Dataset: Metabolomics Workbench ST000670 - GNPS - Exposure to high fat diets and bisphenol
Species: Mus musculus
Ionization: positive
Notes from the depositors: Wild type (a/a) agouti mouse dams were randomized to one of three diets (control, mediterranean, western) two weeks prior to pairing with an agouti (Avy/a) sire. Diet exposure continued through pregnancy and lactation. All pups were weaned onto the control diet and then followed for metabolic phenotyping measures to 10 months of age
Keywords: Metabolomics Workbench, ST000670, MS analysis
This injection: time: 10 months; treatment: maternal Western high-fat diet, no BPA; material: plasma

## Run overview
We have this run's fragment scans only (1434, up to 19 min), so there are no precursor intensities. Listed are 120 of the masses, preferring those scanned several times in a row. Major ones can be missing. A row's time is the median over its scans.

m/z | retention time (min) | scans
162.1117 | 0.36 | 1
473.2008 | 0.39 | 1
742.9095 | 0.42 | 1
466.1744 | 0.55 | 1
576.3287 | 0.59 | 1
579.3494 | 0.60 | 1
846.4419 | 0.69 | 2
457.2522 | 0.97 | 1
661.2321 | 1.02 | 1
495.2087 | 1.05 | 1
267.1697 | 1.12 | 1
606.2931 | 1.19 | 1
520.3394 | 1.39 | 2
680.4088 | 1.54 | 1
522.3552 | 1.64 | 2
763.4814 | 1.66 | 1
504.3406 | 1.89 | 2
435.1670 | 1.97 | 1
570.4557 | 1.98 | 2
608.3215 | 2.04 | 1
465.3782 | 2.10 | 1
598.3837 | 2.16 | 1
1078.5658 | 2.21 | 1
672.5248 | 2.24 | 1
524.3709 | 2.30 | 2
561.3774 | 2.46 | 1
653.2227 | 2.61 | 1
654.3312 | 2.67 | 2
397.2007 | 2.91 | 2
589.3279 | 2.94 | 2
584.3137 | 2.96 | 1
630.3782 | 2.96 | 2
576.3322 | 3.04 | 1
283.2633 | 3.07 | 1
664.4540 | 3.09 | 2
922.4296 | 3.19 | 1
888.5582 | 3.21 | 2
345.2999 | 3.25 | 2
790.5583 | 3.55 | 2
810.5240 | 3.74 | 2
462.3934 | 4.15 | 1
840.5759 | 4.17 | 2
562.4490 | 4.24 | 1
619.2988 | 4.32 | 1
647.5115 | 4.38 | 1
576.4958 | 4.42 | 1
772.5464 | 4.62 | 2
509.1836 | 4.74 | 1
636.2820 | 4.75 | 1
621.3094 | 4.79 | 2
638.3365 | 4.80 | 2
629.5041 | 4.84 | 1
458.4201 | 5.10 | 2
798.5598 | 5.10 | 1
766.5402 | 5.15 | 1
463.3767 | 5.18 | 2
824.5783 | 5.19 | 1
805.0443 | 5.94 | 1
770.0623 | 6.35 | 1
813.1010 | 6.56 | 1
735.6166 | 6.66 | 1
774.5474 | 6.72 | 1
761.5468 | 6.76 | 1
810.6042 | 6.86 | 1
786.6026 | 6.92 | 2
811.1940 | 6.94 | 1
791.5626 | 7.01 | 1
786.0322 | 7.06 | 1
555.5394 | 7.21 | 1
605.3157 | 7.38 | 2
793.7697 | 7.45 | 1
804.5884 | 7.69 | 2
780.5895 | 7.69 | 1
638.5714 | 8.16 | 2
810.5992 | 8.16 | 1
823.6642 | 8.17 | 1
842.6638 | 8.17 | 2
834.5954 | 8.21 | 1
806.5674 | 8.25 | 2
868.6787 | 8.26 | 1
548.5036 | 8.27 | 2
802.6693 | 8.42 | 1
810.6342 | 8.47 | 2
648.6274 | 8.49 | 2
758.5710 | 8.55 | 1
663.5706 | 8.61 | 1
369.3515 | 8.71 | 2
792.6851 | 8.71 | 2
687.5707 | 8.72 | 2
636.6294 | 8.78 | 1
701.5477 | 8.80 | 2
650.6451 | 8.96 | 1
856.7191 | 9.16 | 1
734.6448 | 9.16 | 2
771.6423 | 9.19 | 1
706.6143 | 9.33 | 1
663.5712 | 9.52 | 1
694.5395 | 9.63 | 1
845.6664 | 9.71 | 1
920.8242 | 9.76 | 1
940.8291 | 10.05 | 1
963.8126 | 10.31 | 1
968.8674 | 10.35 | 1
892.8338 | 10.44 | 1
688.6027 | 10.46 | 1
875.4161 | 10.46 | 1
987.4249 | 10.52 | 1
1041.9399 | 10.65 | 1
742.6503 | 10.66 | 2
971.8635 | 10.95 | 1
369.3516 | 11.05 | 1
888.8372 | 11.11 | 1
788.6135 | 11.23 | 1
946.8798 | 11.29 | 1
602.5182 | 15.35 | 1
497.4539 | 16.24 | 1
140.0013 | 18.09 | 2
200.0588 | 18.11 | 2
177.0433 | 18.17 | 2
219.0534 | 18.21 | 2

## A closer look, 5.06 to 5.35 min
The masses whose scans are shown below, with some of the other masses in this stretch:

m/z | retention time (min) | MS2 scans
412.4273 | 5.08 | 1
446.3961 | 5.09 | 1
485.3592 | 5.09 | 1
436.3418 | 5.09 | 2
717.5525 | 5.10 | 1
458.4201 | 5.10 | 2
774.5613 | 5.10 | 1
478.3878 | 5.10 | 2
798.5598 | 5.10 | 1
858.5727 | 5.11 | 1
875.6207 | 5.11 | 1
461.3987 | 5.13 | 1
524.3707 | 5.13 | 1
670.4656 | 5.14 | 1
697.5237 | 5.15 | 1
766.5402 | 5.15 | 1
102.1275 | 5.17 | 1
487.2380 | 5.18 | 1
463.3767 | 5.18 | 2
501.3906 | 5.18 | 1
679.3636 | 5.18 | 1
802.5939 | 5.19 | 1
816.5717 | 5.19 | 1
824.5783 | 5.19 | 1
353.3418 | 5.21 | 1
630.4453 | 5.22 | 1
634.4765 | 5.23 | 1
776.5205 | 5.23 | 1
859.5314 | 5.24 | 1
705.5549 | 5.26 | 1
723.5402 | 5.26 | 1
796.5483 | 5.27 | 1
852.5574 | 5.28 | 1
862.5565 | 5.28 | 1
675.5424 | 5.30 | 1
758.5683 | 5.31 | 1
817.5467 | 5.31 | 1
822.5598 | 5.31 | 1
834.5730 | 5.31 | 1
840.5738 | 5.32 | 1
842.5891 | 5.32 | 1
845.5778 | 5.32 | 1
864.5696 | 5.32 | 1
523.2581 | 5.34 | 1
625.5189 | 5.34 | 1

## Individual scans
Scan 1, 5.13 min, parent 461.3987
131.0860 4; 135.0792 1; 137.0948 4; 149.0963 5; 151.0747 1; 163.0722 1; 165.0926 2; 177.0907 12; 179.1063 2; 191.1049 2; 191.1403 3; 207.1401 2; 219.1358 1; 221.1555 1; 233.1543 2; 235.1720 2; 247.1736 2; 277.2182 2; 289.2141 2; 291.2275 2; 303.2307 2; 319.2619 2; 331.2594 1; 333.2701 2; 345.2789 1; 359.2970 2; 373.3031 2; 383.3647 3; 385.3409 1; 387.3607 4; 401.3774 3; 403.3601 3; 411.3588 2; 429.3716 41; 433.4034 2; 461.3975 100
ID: C30H53O3+; most likely C30H52O3 as [M+H]+. No structure assigned. Estimated probability 0.91.
Structure candidates for C30H52O3 [M+H]+, most likely first:
- COC12OC(C)(CCCC(C)CCCC(C)CCCC(C)C)CCC1=C(C)C(=O)C(C)=C2C, p=23%
- COCc1c(C)c(C)c(O)c2c1OC(C)(CCCC(C)CCCC(C)CCCC(C)C)CC2, p=11%
- COCc1c(C)c2c(c(C)c1O)CCC(C)(CCCC(C)CCCC(C)CCCC(C)C)O2, p=6%
- COC1Cc2c(C)c(O)c(C)c(C)c2OC1(C)CCCC(C)CCCC(C)CCCC(C)C, p=6%
- COC(C)(CCCC(C)CCCC(C)CCCC(C)C)CCC1=C(C)C(=O)C(C)=C(C)C1=O, p=6%
- none of these, p=48%
Fragment ions:
- 461.3975: C30H53O3+ precursor
- 433.4034: C29H53O2+ (CO lost)
- 429.3716: C29H49O2+ (CH4O lost)
- 403.3601: C27H47O2+ (C3H6O lost)
- 401.3774: C28H49O+ (C2H4O2 lost)
- 387.3607: C27H47O+ (C3H6O2 lost)
- 359.2970: C24H39O2+
- 319.2619: C21H35O2+
- 303.2307: C20H31O2+
- 233.1543: C15H21O2+
- 179.1063: C11H15O2+
- 177.0907: C11H13O2+
- 149.0963: C10H13O+
- 131.0860: C10H11+

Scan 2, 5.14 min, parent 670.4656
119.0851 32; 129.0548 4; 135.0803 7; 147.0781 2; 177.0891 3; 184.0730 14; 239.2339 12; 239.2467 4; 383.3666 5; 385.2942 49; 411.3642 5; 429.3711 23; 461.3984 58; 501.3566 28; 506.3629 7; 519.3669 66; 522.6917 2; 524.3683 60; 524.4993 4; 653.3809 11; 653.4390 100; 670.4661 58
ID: Neutral losses: NH3 to 653.4390. Small ions: 119.0851 C9H11+. Formula candidates: C40H64NO7+ 0.48; C35H64N3O9+ 0.17.

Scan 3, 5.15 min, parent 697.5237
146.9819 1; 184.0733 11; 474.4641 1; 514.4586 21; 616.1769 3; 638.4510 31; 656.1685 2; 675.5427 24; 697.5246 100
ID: [M+Na]+ of SM 32:1;O2, C37H75N2O6P. Estimated probability 0.95.
Fragment ions:
- 697.5246: C37H75N2NaO6P+ precursor
- 638.4510: C34H66NNaO6P+ (C3H9N lost)
- 514.4586: C32H61NNaO2+

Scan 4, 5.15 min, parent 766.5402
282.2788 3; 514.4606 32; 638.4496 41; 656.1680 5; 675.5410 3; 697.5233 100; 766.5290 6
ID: Ion formula probably C43H77NO8P+.

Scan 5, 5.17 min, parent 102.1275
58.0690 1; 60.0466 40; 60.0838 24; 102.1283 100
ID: Ion formula probably C6H16N+.

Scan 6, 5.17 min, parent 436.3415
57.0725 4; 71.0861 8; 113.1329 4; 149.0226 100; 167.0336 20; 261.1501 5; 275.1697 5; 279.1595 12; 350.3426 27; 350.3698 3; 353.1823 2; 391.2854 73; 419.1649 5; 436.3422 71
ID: Ion formula C26H46NO4+; adduct and structure open. Estimated probability 1.00. Likely class: Benzene and substituted derivatives.
Fragment ions:
- 436.3422: C26H46NO4+ precursor
- 391.2854: C24H39O4+ (C2H7N lost)
- 350.3426: C23H44NO+ (C3H2O3 lost)
- 279.1595: C16H23O4+
- 167.0336: C8H7O4+
- 113.1329: C8H17+
- 71.0861: C5H11+

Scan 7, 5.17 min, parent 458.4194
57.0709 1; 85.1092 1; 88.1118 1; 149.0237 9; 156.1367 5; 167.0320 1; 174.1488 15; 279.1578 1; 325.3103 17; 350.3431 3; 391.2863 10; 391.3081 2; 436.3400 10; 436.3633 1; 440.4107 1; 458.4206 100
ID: C27H56NO4+; most likely C27H55NO4 as [M+H]+. No structure assigned.

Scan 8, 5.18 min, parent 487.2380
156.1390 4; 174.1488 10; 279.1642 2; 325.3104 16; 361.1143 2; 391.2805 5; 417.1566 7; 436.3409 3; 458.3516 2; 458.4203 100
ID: Ion formula probably C24H41O6P2+. This scan alone may not settle the call. Much of the strong signal is not assigned to this ion.

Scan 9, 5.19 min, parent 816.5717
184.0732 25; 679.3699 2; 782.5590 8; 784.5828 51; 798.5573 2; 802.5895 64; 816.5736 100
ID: Ion formula probably C44H83NO10P+.

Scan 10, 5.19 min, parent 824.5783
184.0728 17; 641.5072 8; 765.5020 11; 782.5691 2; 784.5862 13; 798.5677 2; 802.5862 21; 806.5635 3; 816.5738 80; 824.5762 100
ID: Ion formula probably C46H83NO9P+. This scan alone may not settle the call.

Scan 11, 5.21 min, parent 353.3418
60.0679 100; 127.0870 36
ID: Ion formula probably C23H45O2+. This scan alone may not settle the call.

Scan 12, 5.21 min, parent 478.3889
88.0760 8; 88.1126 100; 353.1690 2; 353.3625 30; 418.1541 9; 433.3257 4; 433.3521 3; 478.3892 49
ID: Ion formula probably C29H52NO4+. This scan alone may not settle the call. Estimated probability 0.86.
Fragment ions:
- 478.3892: C29H52NO4+ precursor
- 88.1126: C5H14N+
- 88.0760: C4H10NO+

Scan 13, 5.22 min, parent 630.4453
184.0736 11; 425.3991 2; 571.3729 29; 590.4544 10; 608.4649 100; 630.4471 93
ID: Ion formula probably C32H66NNaO7P+.

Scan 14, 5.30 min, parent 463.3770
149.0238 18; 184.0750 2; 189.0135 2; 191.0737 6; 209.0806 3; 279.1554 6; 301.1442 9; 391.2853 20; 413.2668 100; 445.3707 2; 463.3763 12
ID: Ion formula probably C27H52NaO4+. Another ion of the same compound would help confirm this. Much of the strong signal is not assigned to this ion.

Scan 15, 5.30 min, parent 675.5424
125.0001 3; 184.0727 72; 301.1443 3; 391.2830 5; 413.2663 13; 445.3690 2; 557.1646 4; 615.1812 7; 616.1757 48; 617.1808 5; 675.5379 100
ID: Level 3: SM 32:1;O2 | C37H75N2O6P | [M+H]+.

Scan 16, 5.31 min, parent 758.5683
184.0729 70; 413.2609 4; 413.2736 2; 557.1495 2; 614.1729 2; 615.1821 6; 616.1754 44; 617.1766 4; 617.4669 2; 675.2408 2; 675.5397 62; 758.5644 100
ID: phosphatidylcholine; PC 34:2; C42H80NO8P; [M+H]+. Sum composition; the individual chains are not resolved.
Fragment ions:
- 758.5644: C42H81NO8P+ precursor
- 675.5397: C41H74NO4P+•

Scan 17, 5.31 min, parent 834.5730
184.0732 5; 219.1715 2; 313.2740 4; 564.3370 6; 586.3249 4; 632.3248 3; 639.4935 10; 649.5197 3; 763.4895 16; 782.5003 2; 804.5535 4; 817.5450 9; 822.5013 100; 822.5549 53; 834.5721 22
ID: Ion formula probably C48H76N5O7+. Another ion of the same compound would help confirm this. Much of the strong signal is not assigned to this ion.

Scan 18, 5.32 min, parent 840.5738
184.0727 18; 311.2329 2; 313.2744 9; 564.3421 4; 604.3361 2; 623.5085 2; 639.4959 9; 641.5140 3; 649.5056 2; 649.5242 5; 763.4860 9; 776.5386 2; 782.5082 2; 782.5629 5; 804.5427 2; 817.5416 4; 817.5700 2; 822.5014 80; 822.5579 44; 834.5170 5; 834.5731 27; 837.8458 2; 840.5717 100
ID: Ion formula probably C46H83NO10P+.

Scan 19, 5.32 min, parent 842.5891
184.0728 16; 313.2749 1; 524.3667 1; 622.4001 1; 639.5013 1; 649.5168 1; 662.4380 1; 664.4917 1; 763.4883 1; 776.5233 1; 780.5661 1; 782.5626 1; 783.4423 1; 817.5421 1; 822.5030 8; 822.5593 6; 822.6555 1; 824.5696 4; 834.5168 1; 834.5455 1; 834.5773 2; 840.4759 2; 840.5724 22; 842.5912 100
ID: Ion formula probably C46H85NO10P+.

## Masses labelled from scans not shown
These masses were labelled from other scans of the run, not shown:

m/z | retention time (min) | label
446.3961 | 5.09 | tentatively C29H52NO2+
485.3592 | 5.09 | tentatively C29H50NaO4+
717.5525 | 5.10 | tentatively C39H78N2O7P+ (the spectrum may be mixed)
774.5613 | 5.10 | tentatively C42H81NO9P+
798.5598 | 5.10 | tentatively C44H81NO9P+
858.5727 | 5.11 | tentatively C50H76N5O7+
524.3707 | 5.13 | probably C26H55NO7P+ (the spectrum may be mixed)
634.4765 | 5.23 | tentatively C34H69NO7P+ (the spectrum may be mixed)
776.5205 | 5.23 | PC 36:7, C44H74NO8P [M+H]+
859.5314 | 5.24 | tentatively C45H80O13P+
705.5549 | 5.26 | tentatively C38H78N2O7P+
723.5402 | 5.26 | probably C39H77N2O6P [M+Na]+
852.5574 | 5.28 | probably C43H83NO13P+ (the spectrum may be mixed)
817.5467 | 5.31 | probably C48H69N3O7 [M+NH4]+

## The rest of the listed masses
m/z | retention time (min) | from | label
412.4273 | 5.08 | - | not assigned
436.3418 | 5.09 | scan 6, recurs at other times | C26H46NO4+ (perhaps background, or a peak's tail)
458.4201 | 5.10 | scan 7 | probably C27H55NO4 [M+H]+
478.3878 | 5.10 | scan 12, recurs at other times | tentatively C29H52NO4+ (perhaps background, or a peak's tail)
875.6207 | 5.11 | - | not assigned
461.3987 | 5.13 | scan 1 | probably C30H52O3 [M+H]+
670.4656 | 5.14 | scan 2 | not assigned
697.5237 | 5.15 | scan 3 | SM 32:1;O2, C37H75N2O6P [M+Na]+
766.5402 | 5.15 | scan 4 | tentatively C43H77NO8P+
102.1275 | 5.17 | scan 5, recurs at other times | tentatively C6H16N+ (perhaps background, or a peak's tail)
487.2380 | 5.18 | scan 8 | tentatively C24H41O6P2+ (the spectrum may be mixed)
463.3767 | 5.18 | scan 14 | tentatively C27H52NaO4+ (the spectrum may be mixed)
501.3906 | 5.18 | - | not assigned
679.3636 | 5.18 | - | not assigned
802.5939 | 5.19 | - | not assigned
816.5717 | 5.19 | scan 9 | tentatively C44H83NO10P+
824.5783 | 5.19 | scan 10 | tentatively C46H83NO9P+
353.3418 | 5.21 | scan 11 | tentatively C23H45O2+
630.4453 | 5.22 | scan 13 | tentatively C32H66NNaO7P+
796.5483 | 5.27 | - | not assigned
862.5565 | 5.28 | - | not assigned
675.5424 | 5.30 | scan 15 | SM 32:1;O2, C37H75N2O6P [M+H]+
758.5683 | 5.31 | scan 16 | PC 34:2, C42H80NO8P [M+H]+
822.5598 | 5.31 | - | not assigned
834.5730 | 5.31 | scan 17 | tentatively C48H76N5O7+ (the spectrum may be mixed)
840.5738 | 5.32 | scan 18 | tentatively C46H83NO10P+
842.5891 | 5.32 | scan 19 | tentatively C46H85NO10P+
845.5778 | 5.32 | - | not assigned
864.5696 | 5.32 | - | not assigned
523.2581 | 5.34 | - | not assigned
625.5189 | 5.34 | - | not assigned